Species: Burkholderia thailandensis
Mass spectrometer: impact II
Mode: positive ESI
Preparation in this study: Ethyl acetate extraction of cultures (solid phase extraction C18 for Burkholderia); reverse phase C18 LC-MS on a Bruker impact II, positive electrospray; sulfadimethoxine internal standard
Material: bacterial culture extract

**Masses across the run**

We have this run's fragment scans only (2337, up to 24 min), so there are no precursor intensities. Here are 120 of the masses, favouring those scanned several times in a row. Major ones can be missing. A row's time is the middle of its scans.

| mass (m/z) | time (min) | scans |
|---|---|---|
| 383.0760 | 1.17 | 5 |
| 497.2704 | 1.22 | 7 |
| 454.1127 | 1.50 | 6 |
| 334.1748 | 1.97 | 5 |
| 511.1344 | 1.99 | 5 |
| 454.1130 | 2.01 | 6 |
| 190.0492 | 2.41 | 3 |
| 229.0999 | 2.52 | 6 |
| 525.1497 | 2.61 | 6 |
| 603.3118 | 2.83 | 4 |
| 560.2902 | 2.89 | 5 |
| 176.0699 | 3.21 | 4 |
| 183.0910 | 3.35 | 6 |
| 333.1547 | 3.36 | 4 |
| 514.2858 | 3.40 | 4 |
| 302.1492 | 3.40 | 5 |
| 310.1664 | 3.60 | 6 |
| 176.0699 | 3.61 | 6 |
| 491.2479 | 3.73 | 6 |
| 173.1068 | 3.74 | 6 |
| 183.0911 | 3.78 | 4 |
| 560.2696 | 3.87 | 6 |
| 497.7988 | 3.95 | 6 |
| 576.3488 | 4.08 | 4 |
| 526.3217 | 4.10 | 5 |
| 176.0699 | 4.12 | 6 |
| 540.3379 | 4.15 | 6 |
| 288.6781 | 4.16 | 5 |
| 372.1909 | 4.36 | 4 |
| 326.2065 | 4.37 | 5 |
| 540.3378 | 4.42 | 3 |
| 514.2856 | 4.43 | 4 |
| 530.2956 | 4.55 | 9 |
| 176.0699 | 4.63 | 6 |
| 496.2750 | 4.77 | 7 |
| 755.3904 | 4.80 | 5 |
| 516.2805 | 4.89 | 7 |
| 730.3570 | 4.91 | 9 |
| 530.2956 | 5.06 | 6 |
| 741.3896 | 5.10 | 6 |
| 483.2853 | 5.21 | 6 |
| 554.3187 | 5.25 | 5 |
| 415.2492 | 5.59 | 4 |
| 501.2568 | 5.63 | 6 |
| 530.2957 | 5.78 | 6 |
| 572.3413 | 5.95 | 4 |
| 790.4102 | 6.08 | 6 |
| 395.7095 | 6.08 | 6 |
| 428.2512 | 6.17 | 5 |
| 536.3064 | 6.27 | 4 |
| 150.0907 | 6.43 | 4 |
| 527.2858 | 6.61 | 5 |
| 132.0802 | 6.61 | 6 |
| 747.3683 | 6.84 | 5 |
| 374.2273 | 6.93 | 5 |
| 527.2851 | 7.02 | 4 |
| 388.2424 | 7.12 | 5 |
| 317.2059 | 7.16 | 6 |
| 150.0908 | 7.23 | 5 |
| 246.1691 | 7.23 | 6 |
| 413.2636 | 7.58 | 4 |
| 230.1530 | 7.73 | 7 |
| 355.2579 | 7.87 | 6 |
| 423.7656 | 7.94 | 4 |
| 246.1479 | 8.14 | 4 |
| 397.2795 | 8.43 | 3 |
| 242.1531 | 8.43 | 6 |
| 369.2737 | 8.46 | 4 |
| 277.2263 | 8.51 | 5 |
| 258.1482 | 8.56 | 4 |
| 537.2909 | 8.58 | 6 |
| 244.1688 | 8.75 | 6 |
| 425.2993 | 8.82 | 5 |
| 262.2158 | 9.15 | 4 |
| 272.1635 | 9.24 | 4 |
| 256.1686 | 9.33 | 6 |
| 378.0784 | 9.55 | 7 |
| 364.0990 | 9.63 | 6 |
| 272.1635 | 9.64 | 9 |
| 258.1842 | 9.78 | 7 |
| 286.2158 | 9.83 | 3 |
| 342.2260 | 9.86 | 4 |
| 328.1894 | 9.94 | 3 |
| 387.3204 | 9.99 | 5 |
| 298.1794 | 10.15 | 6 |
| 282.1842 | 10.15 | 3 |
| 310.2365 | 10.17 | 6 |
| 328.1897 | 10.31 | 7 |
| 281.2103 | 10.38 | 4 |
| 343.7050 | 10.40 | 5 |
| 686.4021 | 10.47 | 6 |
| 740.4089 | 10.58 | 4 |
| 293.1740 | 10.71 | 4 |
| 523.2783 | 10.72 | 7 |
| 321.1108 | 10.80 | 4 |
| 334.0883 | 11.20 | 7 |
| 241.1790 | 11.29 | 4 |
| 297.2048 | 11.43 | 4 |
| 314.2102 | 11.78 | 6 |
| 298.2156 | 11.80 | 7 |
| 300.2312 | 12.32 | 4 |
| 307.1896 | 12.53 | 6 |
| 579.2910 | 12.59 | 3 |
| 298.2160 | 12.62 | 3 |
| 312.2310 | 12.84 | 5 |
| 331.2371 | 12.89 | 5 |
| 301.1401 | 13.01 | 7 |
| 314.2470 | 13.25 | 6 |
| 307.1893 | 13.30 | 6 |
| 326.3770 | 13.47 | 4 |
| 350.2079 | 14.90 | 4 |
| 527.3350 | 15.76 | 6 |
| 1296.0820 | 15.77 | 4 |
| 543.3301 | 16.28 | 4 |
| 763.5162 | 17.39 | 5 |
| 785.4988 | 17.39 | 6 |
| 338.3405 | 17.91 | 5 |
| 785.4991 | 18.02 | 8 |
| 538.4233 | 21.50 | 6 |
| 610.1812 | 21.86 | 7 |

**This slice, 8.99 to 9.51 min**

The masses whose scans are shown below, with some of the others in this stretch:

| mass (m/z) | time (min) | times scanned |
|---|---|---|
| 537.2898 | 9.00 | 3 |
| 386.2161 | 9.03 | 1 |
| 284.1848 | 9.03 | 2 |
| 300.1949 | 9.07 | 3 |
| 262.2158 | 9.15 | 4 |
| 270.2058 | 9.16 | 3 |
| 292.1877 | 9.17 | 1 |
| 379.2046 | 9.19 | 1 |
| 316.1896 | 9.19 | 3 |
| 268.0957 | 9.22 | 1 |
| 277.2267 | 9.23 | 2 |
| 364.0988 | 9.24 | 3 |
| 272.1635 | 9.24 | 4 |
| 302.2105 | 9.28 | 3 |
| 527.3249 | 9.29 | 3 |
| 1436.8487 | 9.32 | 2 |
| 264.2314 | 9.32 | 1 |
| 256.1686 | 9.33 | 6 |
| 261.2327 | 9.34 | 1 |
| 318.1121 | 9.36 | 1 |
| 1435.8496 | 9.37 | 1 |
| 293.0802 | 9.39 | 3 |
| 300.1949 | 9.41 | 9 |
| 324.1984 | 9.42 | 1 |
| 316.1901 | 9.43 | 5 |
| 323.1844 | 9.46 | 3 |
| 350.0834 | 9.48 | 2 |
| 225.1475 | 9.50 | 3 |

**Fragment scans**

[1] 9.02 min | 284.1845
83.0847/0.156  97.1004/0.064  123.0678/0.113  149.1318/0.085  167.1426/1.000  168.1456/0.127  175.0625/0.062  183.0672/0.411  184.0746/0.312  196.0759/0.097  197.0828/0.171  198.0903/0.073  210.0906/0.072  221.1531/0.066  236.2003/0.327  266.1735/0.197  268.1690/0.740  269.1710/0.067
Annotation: Precursor loses H2O to 266.1735. Fragments with one fitting formula: 167.1426 C11H19O+, 149.1318 C11H17+, 97.1004 C7H13+, 83.0847 C6H11+.

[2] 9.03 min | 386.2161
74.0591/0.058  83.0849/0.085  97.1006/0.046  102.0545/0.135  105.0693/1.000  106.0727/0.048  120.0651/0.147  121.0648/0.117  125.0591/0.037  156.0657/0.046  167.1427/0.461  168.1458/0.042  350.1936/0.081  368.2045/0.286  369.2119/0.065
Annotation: Ion formula probably C19H32NO7+.
Annotated peaks:
m/z 368.2045 C19H30NO6+ loss of H2O
m/z 350.1936 C19H28NO5+ loss of 2 H2O
m/z 167.1427 C11H19O+
m/z 156.0657 C7H10NO3+
m/z 121.0648 C8H9O+
m/z 120.0651 C4H10NO3+
m/z 105.0693 C8H9+
m/z 102.0545 C4H8NO2+
m/z 97.1006 C7H13+
m/z 83.0849 C6H11+
m/z 74.0591 C3H8NO+

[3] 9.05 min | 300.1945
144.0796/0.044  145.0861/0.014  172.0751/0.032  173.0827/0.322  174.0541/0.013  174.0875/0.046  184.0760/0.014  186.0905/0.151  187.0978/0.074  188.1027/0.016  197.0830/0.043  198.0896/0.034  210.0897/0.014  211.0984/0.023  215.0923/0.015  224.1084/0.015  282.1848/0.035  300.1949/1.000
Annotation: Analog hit: HMHQ | CCCCCCCc1[nH]c2ccccc2c(=O)c1C | [M+H]+ | delta +42.0106 | +C2H2O. Formula C19H25NO2, [M+H]+. The formula is firmer than the structure.
Annotated peaks:
m/z 300.1949 C19H26NO2+ (precursor)
m/z 187.0978 C12H13NO+•
m/z 186.0905 C12H12NO+
m/z 173.0827 C11H11NO+•
m/z 172.0751 C11H10NO+
m/z 144.0796 C10H10N+

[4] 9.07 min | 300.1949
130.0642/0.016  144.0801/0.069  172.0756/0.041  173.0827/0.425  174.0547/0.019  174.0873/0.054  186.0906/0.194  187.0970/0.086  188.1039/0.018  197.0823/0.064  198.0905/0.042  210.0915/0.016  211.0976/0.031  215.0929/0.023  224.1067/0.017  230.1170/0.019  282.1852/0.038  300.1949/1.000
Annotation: Ion C19H26NO2+, likely [M+H]+ of C19H25NO2; structure open.
Annotated peaks:
m/z 300.1949 C19H26NO2+ (precursor)
m/z 230.1170 C14H16NO2+ loss of C5H10
m/z 198.0905 C13H12NO+
m/z 197.0823 C13H11NO+•
m/z 186.0906 C12H12NO+
m/z 174.0547 C10H8NO2+
m/z 173.0827 C11H11NO+•
m/z 172.0756 C11H10NO+
m/z 144.0801 C10H10N+

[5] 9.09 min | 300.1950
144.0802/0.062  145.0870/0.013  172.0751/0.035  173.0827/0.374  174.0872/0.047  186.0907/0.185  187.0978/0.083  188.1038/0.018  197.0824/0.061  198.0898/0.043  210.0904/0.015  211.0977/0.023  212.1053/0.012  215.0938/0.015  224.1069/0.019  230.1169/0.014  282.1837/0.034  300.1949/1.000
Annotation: Ion C19H26NO2+, likely [M+H]+ of C19H25NO2; structure open. Class: Quinolines and derivatives.
Annotated peaks:
m/z 300.1949 C19H26NO2+ (precursor)
m/z 282.1837 C19H24NO+ loss of H2O
m/z 198.0898 C13H12NO+
m/z 197.0824 C13H11NO+•
m/z 187.0978 C12H13NO+•
m/z 186.0907 C12H12NO+
m/z 173.0827 C11H11NO+•
m/z 172.0751 C11H10NO+
m/z 144.0802 C10H10N+

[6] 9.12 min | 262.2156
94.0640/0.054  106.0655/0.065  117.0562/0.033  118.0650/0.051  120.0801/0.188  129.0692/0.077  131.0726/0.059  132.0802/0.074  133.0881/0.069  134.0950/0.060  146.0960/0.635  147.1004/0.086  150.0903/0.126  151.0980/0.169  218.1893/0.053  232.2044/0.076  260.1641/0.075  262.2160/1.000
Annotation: Ion C17H28NO+, likely [M+H]+ of C17H27NO; structure open.
Annotated peaks:
m/z 262.2160 C17H28NO+ (precursor)
m/z 232.2044 C16H26N+ loss of CH2O
m/z 218.1893 C15H24N+ loss of C2H4O
m/z 151.0980 C9H13NO+•
m/z 150.0903 C9H12NO+
m/z 146.0960 C10H12N+
m/z 134.0950 C9H12N+
m/z 132.0802 C9H10N+
m/z 129.0692 C10H9+
m/z 120.0801 C8H10N+
m/z 118.0650 C8H8N+
m/z 106.0655 C7H8N+
m/z 94.0640 C6H8N+

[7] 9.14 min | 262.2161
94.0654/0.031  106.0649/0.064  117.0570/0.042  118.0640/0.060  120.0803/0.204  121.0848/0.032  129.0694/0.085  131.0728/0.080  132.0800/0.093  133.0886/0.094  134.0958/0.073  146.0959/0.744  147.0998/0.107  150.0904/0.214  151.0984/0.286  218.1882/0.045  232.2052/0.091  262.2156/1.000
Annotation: Ion C17H28NO+, likely [M+H]+ of C17H27NO; structure open.
Annotated peaks:
m/z 262.2156 C17H28NO+ (precursor)
m/z 232.2052 C16H26N+ loss of CH2O
m/z 151.0984 C9H13NO+•
m/z 150.0904 C9H12NO+
m/z 146.0959 C10H12N+
m/z 134.0958 C9H12N+
m/z 132.0800 C9H10N+
m/z 131.0728 C9H9N+•
m/z 129.0694 C10H9+
m/z 120.0803 C8H10N+
m/z 118.0640 C8H8N+
m/z 106.0649 C7H8N+
m/z 94.0654 C6H8N+

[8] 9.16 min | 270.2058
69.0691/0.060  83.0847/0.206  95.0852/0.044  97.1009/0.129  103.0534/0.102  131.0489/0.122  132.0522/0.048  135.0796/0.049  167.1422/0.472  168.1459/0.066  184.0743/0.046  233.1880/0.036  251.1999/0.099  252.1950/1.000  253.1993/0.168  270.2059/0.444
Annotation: Ion C15H28NO3+, likely [M+H]+ of C15H27NO3; structure open.
Annotated peaks:
m/z 270.2059 C15H28NO3+ (precursor)
m/z 252.1950 C15H26NO2+ loss of H2O
m/z 167.1422 C11H19O+
m/z 135.0796 C9H11O+
m/z 131.0489 C9H7O+
m/z 103.0534 C8H7+
m/z 97.1009 C7H13+
m/z 95.0852 C7H11+
m/z 83.0847 C6H11+
m/z 69.0691 C5H9+

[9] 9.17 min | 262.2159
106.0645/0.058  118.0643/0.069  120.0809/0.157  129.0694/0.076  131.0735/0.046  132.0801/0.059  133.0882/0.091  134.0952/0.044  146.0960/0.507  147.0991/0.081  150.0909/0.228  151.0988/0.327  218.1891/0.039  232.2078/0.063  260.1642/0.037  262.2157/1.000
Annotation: Ion C17H28NO+, likely [M+H]+ of C17H27NO; structure open.
Annotated peaks:
m/z 262.2157 C17H28NO+ (precursor)
m/z 218.1891 C15H24N+ loss of C2H4O
m/z 151.0988 C9H13NO+•
m/z 150.0909 C9H12NO+
m/z 146.0960 C10H12N+
m/z 134.0952 C9H12N+
m/z 132.0801 C9H10N+
m/z 129.0694 C10H9+
m/z 120.0809 C8H10N+
m/z 118.0643 C8H8N+
m/z 106.0645 C7H8N+

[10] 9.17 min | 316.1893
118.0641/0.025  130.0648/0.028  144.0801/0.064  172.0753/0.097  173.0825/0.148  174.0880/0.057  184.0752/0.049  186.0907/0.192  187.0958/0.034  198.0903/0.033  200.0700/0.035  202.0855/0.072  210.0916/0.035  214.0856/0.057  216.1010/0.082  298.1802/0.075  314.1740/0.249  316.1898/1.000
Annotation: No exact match. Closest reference: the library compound, CCCCCCCCCc1c(C)c(O)c2ccccc2[n+]1[O-] ([M+H]+ 302.2115), shifted by +13.9793 (+O -H2). That gives C19H25NO3 ([M+H]+). Probably CH2 oxidized to a carbonyl; the site is not known. The scaffold is a hypothesis.
Annotated peaks:
m/z 316.1898 C19H26NO3+ (precursor)
m/z 214.0856 C13H12NO2+
m/z 202.0855 C12H12NO2+
m/z 200.0700 C12H10NO2+
m/z 198.0903 C13H12NO+
m/z 186.0907 C12H12NO+
m/z 184.0752 C12H10NO+
m/z 173.0825 C11H11NO+•
m/z 172.0753 C11H10NO+
m/z 144.0801 C10H10N+
m/z 130.0648 C9H8N+
m/z 118.0641 C8H8N+

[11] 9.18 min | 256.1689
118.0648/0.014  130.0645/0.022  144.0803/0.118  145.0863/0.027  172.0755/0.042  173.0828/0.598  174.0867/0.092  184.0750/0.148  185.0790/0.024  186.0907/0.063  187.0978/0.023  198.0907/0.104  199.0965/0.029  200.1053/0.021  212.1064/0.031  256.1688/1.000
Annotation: Ion formula C17H22NO+; adduct and structure open.
Annotated peaks:
m/z 256.1688 C17H22NO+ (precursor)
m/z 212.1064 C14H14NO+ loss of C3H8
m/z 198.0907 C13H12NO+ loss of C4H10
m/z 186.0907 C12H12NO+ loss of C5H10
m/z 184.0750 C12H10NO+ loss of C5H12
m/z 173.0828 C11H11NO+•
m/z 172.0755 C11H10NO+ loss of C6H12
m/z 144.0803 C10H10N+

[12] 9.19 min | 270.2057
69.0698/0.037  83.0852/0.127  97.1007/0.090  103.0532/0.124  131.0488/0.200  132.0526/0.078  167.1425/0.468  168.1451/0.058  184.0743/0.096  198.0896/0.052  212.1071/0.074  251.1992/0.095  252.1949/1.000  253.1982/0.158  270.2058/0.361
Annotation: Ion C15H28NO3+, likely [M+H]+ of C15H27NO3; structure open.
Annotated peaks:
m/z 270.2058 C15H28NO3+ (precursor)
m/z 252.1949 C15H26NO2+ loss of H2O
m/z 167.1425 C11H19O+
m/z 131.0488 C9H7O+
m/z 103.0532 C8H7+
m/z 97.1007 C7H13+
m/z 83.0852 C6H11+

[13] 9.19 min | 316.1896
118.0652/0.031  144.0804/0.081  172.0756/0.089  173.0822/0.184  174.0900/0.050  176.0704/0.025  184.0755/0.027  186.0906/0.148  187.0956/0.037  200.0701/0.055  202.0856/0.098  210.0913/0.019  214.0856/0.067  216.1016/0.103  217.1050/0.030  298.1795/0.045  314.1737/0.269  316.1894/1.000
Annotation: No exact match. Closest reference: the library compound, CCCCCCCCCc1c(C)c(O)c2ccccc2[n+]1[O-] ([M+H]+ 302.2115), shifted by +13.9793 (+O -H2). Ion C19H26NO3+, neutral C19H25NO3. Suggests CH2 oxidized to a carbonyl. The link is tentative.
Annotated peaks:
m/z 316.1894 C19H26NO3+ (precursor)
m/z 298.1795 C19H24NO2+ loss of H2O
m/z 214.0856 C13H12NO2+
m/z 202.0856 C12H12NO2+
m/z 200.0701 C12H10NO2+
m/z 186.0906 C12H12NO+
m/z 184.0755 C12H10NO+
m/z 176.0704 C10H10NO2+
m/z 174.0900 C11H12NO+
m/z 173.0822 C11H11NO+•
m/z 172.0756 C11H10NO+
m/z 144.0804 C10H10N+
m/z 118.0652 C8H8N+

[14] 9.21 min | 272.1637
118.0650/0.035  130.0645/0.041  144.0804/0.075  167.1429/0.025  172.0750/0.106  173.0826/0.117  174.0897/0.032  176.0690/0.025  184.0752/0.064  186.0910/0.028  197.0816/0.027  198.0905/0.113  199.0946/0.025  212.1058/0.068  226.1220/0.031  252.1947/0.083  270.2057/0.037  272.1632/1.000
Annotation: C17H21NO2, seen as [M+H]+. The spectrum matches HMHQ-N-oxide:db, CCCCC=CCc1c(C)c(O)c2ccccc2[n+]1[O-] (MSI level 2). No standard was run, so an isomer is possible.
Annotated peaks:
m/z 272.1632 C17H22NO2+ (precursor)
m/z 226.1220 C15H16NO+ loss of C2H6O
m/z 212.1058 C14H14NO+ loss of C3H8O
m/z 198.0905 C13H12NO+ loss of C4H10O
m/z 186.0910 C12H12NO+ loss of C5H10O
m/z 184.0752 C12H10NO+ loss of C5H12O
m/z 176.0690 C10H10NO2+ from *c1c(C)c(O)c2ccccc2[n+]1[O-]
m/z 174.0897 C11H12NO+ loss of C6H10O
m/z 173.0826 C11H11NO+•
m/z 172.0750 C11H10NO+
m/z 144.0804 C10H10N+
m/z 130.0645 C9H8N+
m/z 118.0650 C8H8N+

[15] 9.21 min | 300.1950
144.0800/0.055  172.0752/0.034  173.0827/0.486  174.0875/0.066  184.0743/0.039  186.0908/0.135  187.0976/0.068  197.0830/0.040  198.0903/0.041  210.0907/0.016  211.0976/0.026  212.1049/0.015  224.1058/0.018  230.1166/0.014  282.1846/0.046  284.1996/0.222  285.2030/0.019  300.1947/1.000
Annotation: Ion C19H26NO2+, likely [M+H]+ of C19H25NO2; structure open. Class: Quinolines and derivatives.
Annotated peaks:
m/z 300.1947 C19H26NO2+ (precursor)
m/z 282.1846 C19H24NO+ loss of H2O
m/z 198.0903 C13H12NO+
m/z 187.0976 C12H13NO+•
m/z 186.0908 C12H12NO+
m/z 173.0827 C11H11NO+•
m/z 172.0752 C11H10NO+
m/z 144.0800 C10H10N+
Candidates for C19H25NO2 [M+H]+, with the chance of each:
1-hydroxy-3-methyl-2-[(E)-non-2-enyl]quinolin-4-one, CCCCCCC=CCc1c(C)c(=O)c2ccccc2n1O 44%
2-[(E)-1-hydroxynon-2-enyl]-3-methyl-1H-quinolin-4-one, CCCCCCC=CC(O)c1[nH]c2ccccc2c(=O)c1C 5%
other 51%

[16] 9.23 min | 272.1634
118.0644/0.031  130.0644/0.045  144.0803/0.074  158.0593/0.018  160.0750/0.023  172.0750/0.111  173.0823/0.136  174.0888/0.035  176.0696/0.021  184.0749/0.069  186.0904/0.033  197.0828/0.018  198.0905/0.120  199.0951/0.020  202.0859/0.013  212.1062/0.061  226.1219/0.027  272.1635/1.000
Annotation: Putatively HMHQ-N-oxide:db (C17H21NO2, [M+H]+): CCCCC=CCc1c(C)c(O)c2ccccc2[n+]1[O-].
Annotated peaks:
m/z 272.1635 C17H22NO2+ (precursor)
m/z 226.1219 C15H16NO+ loss of C2H6O
m/z 212.1062 C14H14NO+ loss of C3H8O
m/z 202.0859 C12H12NO2+ loss of C5H10
m/z 198.0905 C13H12NO+ loss of C4H10O
m/z 197.0828 C13H11NO+•
m/z 186.0904 C12H12NO+ loss of C5H10O
m/z 184.0749 C12H10NO+ loss of C5H12O
m/z 176.0696 C10H10NO2+ from *c1c(C)c(O)c2ccccc2[n+]1[O-]
m/z 173.0823 C11H11NO+•
m/z 172.0750 C11H10NO+
m/z 160.0750 C10H10NO+
m/z 158.0593 C10H8NO+
m/z 144.0803 C10H10N+
m/z 130.0644 C9H8N+
m/z 118.0644 C8H8N+

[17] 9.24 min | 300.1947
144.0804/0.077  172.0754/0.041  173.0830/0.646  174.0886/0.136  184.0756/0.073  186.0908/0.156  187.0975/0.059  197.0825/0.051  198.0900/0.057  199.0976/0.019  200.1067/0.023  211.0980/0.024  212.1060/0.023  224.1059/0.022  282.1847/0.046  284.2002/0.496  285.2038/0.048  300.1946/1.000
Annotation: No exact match. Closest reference: HMNQ, CCCCCCCCCc1[nH]c2ccccc2c(=O)c1C ([M+H]+ 286.2165), shifted by +13.9793 (+O -H2). That gives C19H25NO2 ([M+H]+). Likely change: CH2 oxidized to a carbonyl.
Annotated peaks:
m/z 300.1946 C19H26NO2+ (precursor)
m/z 212.1060 C14H14NO+ loss of C5H12O
m/z 200.1067 C13H14NO+
m/z 198.0900 C13H12NO+
m/z 186.0908 C12H12NO+
m/z 184.0756 C12H10NO+
m/z 173.0830 C11H11NO+•
m/z 172.0754 C11H10NO+
m/z 144.0804 C10H10N+

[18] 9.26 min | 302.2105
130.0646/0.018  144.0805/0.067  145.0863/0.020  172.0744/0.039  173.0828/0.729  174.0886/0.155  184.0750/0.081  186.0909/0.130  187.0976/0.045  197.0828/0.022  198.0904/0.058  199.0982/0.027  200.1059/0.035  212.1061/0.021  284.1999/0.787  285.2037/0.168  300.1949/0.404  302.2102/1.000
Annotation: Ion C19H28NO2+, likely [M+H]+ of C19H27NO2; structure open. Class: Quinolines and derivatives.
Annotated peaks:
m/z 302.2102 C19H28NO2+ (precursor)
m/z 284.1999 C19H26NO+ loss of H2O
m/z 200.1059 C13H14NO+
m/z 186.0909 C12H12NO+
m/z 173.0828 C11H11NO+•
m/z 172.0744 C11H10NO+
m/z 144.0805 C10H10N+
Candidates for C19H27NO2 [M+H]+, with the chance of each:
CCCCCCCCCc1c(C)c(O)c2ccccc2[n+]1[O-] 26%
Cc1c(CCCCCCCCCO)[nH]c2ccccc2c1=O (in silico) 4%
other 70%

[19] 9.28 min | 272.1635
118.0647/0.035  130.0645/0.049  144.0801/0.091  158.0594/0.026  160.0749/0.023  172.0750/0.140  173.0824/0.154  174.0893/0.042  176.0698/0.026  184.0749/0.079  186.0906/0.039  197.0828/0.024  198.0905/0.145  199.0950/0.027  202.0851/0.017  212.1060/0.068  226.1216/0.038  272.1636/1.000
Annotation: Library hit: HMHQ-N-oxide:db; C17H21NO2; [M+H]+; CCCCC=CCc1c(C)c(O)c2ccccc2[n+]1[O-].
Annotated peaks:
m/z 272.1636 C17H22NO2+ (precursor)
m/z 226.1216 C15H16NO+ loss of C2H6O
m/z 212.1060 C14H14NO+ loss of C3H8O
m/z 202.0851 C12H12NO2+ loss of C5H10
m/z 198.0905 C13H12NO+ loss of C4H10O
m/z 197.0828 C13H11NO+•
m/z 186.0906 C12H12NO+ loss of C5H10O
m/z 184.0749 C12H10NO+ loss of C5H12O
m/z 176.0698 C10H10NO2+ from *c1c(C)c(O)c2ccccc2[n+]1[O-]
m/z 173.0824 C11H11NO+•
m/z 172.0750 C11H10NO+
m/z 160.0749 C10H10NO+
m/z 158.0594 C10H8NO+
m/z 144.0801 C10H10N+
m/z 130.0645 C9H8N+
m/z 118.0647 C8H8N+

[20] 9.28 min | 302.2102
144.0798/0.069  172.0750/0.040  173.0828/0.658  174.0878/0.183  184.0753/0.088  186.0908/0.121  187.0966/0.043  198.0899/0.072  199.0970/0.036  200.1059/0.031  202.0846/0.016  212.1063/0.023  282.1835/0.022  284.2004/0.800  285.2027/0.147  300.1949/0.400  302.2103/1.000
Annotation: Ion C19H28NO2+, likely [M+H]+ of C19H27NO2; structure open. Class: Quinolines and derivatives.
Annotated peaks:
m/z 302.2103 C19H28NO2+ (precursor)
m/z 284.2004 C19H26NO+ loss of H2O
m/z 186.0908 C12H12NO+
m/z 173.0828 C11H11NO+•
m/z 172.0750 C11H10NO+
m/z 144.0798 C10H10N+
Candidates for C19H27NO2 [M+H]+, with the chance of each:
CCCCCCCCCc1c(C)c(O)c2ccccc2[n+]1[O-] 26%
Cc1c(CCCCCCCCCO)[nH]c2ccccc2c1=O (in silico) 4%
other 70%

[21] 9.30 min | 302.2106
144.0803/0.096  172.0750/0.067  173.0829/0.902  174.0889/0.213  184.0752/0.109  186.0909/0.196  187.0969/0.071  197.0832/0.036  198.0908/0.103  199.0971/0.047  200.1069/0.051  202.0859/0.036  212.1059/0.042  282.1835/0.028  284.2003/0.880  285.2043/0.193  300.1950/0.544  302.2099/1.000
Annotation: Ion C19H28NO2+, likely [M+H]+ of C19H27NO2; structure open. Class: Quinolines and derivatives.
Annotated peaks:
m/z 302.2099 C19H28NO2+ (precursor)
m/z 284.2003 C19H26NO+ loss of H2O
m/z 202.0859 C12H12NO2+
m/z 200.1069 C13H14NO+
m/z 186.0909 C12H12NO+
m/z 173.0829 C11H11NO+•
m/z 172.0750 C11H10NO+
m/z 144.0803 C10H10N+
Candidates for C19H27NO2 [M+H]+, with the chance of each:
CCCCCCCCCc1c(C)c(O)c2ccccc2[n+]1[O-] 26%
Cc1c(CCCCCCCCCO)[nH]c2ccccc2c1=O (in silico) 4%
other 70%

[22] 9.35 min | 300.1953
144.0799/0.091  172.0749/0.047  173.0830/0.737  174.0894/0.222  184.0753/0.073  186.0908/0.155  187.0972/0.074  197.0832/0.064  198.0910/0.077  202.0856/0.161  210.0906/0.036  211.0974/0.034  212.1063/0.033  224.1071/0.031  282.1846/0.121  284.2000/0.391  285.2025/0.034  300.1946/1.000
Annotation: Ion C19H26NO2+, likely [M+H]+ of C19H25NO2; structure open.
Annotated peaks:
m/z 300.1946 C19H26NO2+ (precursor)
m/z 282.1846 C19H24NO+ loss of H2O
m/z 212.1063 C14H14NO+ loss of C5H12O
m/z 202.0856 C12H12NO2+ loss of C7H14
m/z 198.0910 C13H12NO+
m/z 186.0908 C12H12NO+
m/z 184.0753 C12H10NO+
m/z 173.0830 C11H11NO+•
m/z 172.0749 C11H10NO+
m/z 144.0799 C10H10N+
Candidates for C19H25NO2 [M+H]+, with the chance of each:
1-hydroxy-3-methyl-2-[(E)-non-2-enyl]quinolin-4-one, CCCCCCC=CCc1c(C)c(=O)c2ccccc2n1O 44%
2-[(E)-1-hydroxynon-2-enyl]-3-methyl-1H-quinolin-4-one, CCCCCCC=CC(O)c1[nH]c2ccccc2c(=O)c1C 5%
other 51%

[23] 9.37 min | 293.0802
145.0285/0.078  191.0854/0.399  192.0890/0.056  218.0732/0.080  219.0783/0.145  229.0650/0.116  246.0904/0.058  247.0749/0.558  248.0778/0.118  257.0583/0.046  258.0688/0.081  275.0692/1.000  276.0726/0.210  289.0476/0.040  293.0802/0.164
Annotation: Ion C18H13O4+, likely [M+H]+ of C18H12O4; structure open.
Annotated peaks:
m/z 293.0802 C18H13O4+ (precursor)
m/z 275.0692 C18H11O3+ loss of H2O
m/z 247.0749 C17H11O2+ loss of CH2O2
m/z 191.0854 C15H11+
m/z 145.0285 C9H5O2+
Candidates for C18H12O4 [M+H]+, with the chance of each:
Polyporic acid, O=C1C(O)=C(c2ccccc2)C(=O)C(O)=C1c1ccccc1 24%
triphenylene-1,2,3,4-tetrol, Oc1c(O)c(O)c2c3ccccc3c3ccccc3c2c1O 6%
O=C1OC(O)c2cccc3ccc(-c4ccc(O)cc4)c1c23 4%
other 66%

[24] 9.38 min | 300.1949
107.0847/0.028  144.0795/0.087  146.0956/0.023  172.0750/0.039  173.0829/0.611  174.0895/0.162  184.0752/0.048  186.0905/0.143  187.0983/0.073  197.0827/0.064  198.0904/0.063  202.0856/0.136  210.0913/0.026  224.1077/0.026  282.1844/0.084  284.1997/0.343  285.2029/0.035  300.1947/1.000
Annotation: Ion C19H26NO2+, likely [M+H]+ of C19H25NO2; structure open. Class: Quinolines and derivatives.
Annotated peaks:
m/z 300.1947 C19H26NO2+ (precursor)
m/z 282.1844 C19H24NO+ loss of H2O
m/z 202.0856 C12H12NO2+ loss of C7H14
m/z 198.0904 C13H12NO+
m/z 197.0827 C13H11NO+•
m/z 187.0983 C12H13NO+•
m/z 186.0905 C12H12NO+
m/z 184.0752 C12H10NO+
m/z 173.0829 C11H11NO+•
m/z 172.0750 C11H10NO+
m/z 144.0795 C10H10N+
m/z 107.0847 C8H11+
Candidates for C19H25NO2 [M+H]+, with the chance of each:
1-hydroxy-3-methyl-2-[(E)-non-2-enyl]quinolin-4-one, CCCCCCC=CCc1c(C)c(=O)c2ccccc2n1O 44%
2-[(E)-1-hydroxynon-2-enyl]-3-methyl-1H-quinolin-4-one, CCCCCCC=CC(O)c1[nH]c2ccccc2c(=O)c1C 5%
other 51%

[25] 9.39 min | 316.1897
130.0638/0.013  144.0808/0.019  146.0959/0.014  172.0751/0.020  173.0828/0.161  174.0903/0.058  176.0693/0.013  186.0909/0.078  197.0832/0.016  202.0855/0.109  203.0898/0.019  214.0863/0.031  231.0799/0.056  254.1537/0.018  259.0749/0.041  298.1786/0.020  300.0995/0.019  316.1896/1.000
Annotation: Ion C19H26NO3+, likely [M+H]+ of C19H25NO3; structure open. Class: Quinolines and derivatives.
Annotated peaks:
m/z 316.1896 C19H26NO3+ (precursor)
m/z 298.1786 C19H24NO2+ loss of H2O
m/z 254.1537 C17H20NO+ loss of C2H6O2
m/z 214.0863 C13H12NO2+
m/z 202.0855 C12H12NO2+
m/z 186.0909 C12H12NO+
m/z 176.0693 C10H10NO2+
m/z 174.0903 C11H12NO+
m/z 173.0828 C11H11NO+•
m/z 172.0751 C11H10NO+
m/z 146.0959 C10H12N+
m/z 144.0808 C10H10N+
m/z 130.0638 C9H8N+

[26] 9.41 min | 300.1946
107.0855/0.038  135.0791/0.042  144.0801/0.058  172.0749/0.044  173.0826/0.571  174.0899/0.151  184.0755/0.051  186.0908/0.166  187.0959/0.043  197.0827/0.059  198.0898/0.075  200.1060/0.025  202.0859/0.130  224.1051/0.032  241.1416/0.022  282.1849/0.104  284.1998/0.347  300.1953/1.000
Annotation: Ion C19H26NO2+, likely [M+H]+ of C19H25NO2; structure open. Class: Quinolines and derivatives.
Annotated peaks:
m/z 300.1953 C19H26NO2+ (precursor)
m/z 282.1849 C19H24NO+ loss of H2O
m/z 202.0859 C12H12NO2+ loss of C7H14
m/z 200.1060 C13H14NO+
m/z 198.0898 C13H12NO+
m/z 197.0827 C13H11NO+•
m/z 186.0908 C12H12NO+
m/z 184.0755 C12H10NO+
m/z 174.0899 C11H12NO+
m/z 173.0826 C11H11NO+•
m/z 172.0749 C11H10NO+
m/z 144.0801 C10H10N+
m/z 135.0791 C9H11O+
m/z 107.0855 C8H11+
Candidates for C19H25NO2 [M+H]+, with the chance of each:
1-hydroxy-3-methyl-2-[(E)-non-2-enyl]quinolin-4-one, CCCCCCC=CCc1c(C)c(=O)c2ccccc2n1O 44%
2-[(E)-1-hydroxynon-2-enyl]-3-methyl-1H-quinolin-4-one, CCCCCCC=CC(O)c1[nH]c2ccccc2c(=O)c1C 5%
other 51%

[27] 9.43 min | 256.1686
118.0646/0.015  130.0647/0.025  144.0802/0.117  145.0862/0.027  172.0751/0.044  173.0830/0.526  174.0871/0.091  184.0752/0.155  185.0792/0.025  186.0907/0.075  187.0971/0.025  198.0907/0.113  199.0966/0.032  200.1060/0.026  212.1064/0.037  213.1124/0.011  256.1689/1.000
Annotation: Ion formula C17H22NO+; adduct and structure open. Class: Quinolines and derivatives.
Annotated peaks:
m/z 256.1689 C17H22NO+ (precursor)
m/z 212.1064 C14H14NO+ loss of C3H8
m/z 200.1060 C13H14NO+ loss of C4H8
m/z 198.0907 C13H12NO+ loss of C4H10
m/z 186.0907 C12H12NO+ loss of C5H10
m/z 184.0752 C12H10NO+ loss of C5H12
m/z 173.0830 C11H11NO+•
m/z 172.0751 C11H10NO+ loss of C6H12
m/z 144.0802 C10H10N+
m/z 130.0647 C9H8N+

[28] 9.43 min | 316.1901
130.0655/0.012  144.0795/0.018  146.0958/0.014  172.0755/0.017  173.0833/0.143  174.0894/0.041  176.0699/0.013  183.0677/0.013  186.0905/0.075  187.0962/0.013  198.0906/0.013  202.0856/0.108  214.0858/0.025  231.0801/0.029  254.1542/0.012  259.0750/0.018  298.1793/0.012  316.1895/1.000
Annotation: Ion C19H26NO3+, likely [M+H]+ of C19H25NO3; structure open.
Annotated peaks:
m/z 316.1895 C19H26NO3+ (precursor)
m/z 298.1793 C19H24NO2+ loss of H2O
m/z 214.0858 C13H12NO2+
m/z 202.0856 C12H12NO2+
m/z 198.0906 C13H12NO+
m/z 186.0905 C12H12NO+
m/z 176.0699 C10H10NO2+
m/z 173.0833 C11H11NO+•
m/z 172.0755 C11H10NO+
m/z 146.0958 C10H12N+
m/z 144.0795 C10H10N+
m/z 130.0655 C9H8N+

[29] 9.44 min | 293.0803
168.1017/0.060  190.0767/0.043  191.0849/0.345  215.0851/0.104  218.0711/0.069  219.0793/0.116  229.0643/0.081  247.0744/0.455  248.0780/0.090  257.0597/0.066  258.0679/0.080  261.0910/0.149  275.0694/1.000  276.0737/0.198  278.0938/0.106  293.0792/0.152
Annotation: Ion formula C18H13O4+; adduct and structure open.
Annotated peaks:
m/z 293.0792 C18H13O4+ (precursor)
m/z 275.0694 C18H11O3+ loss of H2O
m/z 247.0744 C17H11O2+ loss of CH2O2
m/z 229.0643 C17H9O+ loss of CH2O2 + H2O
m/z 219.0793 C16H11O+ loss of C2H2O3
m/z 215.0851 C17H11+ loss of CH2O4
m/z 191.0849 C15H11+

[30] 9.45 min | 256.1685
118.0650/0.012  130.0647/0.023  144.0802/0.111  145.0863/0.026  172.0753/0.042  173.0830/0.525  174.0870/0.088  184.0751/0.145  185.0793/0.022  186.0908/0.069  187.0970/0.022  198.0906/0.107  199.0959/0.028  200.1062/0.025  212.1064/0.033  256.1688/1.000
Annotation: Ion formula C17H22NO+; adduct and structure open. Class: Quinolines and derivatives.
Annotated peaks:
m/z 256.1688 C17H22NO+ (precursor)
m/z 212.1064 C14H14NO+ loss of C3H8
m/z 200.1062 C13H14NO+ loss of C4H8
m/z 198.0906 C13H12NO+ loss of C4H10
m/z 186.0908 C12H12NO+ loss of C5H10
m/z 184.0751 C12H10NO+ loss of C5H12
m/z 173.0830 C11H11NO+•
m/z 172.0753 C11H10NO+ loss of C6H12
m/z 144.0802 C10H10N+
m/z 130.0647 C9H8N+

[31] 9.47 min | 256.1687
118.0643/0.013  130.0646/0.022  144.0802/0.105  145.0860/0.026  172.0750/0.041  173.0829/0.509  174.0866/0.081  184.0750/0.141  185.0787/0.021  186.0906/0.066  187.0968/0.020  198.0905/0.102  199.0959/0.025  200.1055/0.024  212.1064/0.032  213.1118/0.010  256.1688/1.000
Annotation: Ion formula C17H22NO+; adduct and structure open. Class: Quinolines and derivatives.
Annotated peaks:
m/z 256.1688 C17H22NO+ (precursor)
m/z 212.1064 C14H14NO+ loss of C3H8
m/z 200.1055 C13H14NO+ loss of C4H8
m/z 198.0905 C13H12NO+ loss of C4H10
m/z 186.0906 C12H12NO+ loss of C5H10
m/z 184.0750 C12H10NO+ loss of C5H12
m/z 173.0829 C11H11NO+•
m/z 172.0750 C11H10NO+ loss of C6H12
m/z 144.0802 C10H10N+
m/z 130.0646 C9H8N+

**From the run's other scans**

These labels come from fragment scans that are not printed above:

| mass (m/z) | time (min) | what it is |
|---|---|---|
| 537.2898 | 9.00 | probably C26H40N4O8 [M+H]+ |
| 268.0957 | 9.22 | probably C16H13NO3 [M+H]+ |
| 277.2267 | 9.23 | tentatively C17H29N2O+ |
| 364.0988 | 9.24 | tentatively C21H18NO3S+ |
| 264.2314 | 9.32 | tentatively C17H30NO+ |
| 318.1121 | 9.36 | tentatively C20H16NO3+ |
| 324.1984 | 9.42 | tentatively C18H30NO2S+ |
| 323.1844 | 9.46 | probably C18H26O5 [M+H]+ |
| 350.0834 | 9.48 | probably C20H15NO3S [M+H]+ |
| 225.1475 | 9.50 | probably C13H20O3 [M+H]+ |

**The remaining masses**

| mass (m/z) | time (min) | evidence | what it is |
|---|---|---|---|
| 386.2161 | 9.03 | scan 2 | tentatively C19H32NO7+ |
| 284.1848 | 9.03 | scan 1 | unknown |
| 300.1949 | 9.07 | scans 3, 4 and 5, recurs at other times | probably C19H25NO2 [M+H]+ (perhaps background, or a peak's tail) |
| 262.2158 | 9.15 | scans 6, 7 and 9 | probably C17H27NO [M+H]+ |
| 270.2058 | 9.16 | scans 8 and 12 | probably C15H27NO3 [M+H]+ |
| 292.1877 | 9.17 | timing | probably [M+Na]+ of the molecule that gives 270.2058 (C15H27NO3) |
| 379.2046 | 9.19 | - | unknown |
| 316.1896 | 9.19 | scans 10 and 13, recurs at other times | probably C19H25NO3 [M+H]+ (perhaps background, or a peak's tail) |
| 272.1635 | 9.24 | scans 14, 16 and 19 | putatively HMHQ-N-oxide:db, C17H21NO2 [M+H]+ |
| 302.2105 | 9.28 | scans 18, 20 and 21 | probably C19H27NO2 [M+H]+ |
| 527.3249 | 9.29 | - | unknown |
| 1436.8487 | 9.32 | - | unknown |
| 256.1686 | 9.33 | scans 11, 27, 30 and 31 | C17H22NO+ |
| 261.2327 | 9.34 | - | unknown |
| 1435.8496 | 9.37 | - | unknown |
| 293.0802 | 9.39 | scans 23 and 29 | probably C18H12O4 [M+H]+ |
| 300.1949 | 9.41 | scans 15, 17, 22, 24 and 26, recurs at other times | probably C19H25NO2 [M+H]+ (perhaps background, or a peak's tail) |
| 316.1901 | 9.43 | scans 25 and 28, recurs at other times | probably C19H25NO3 [M+H]+ (perhaps background, or a peak's tail) |

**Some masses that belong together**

- At 9.16 min, 2 masses probably come from one molecule, C15H27NO3: 270.2058 [M+H]+ and 292.1877 [M+Na]+.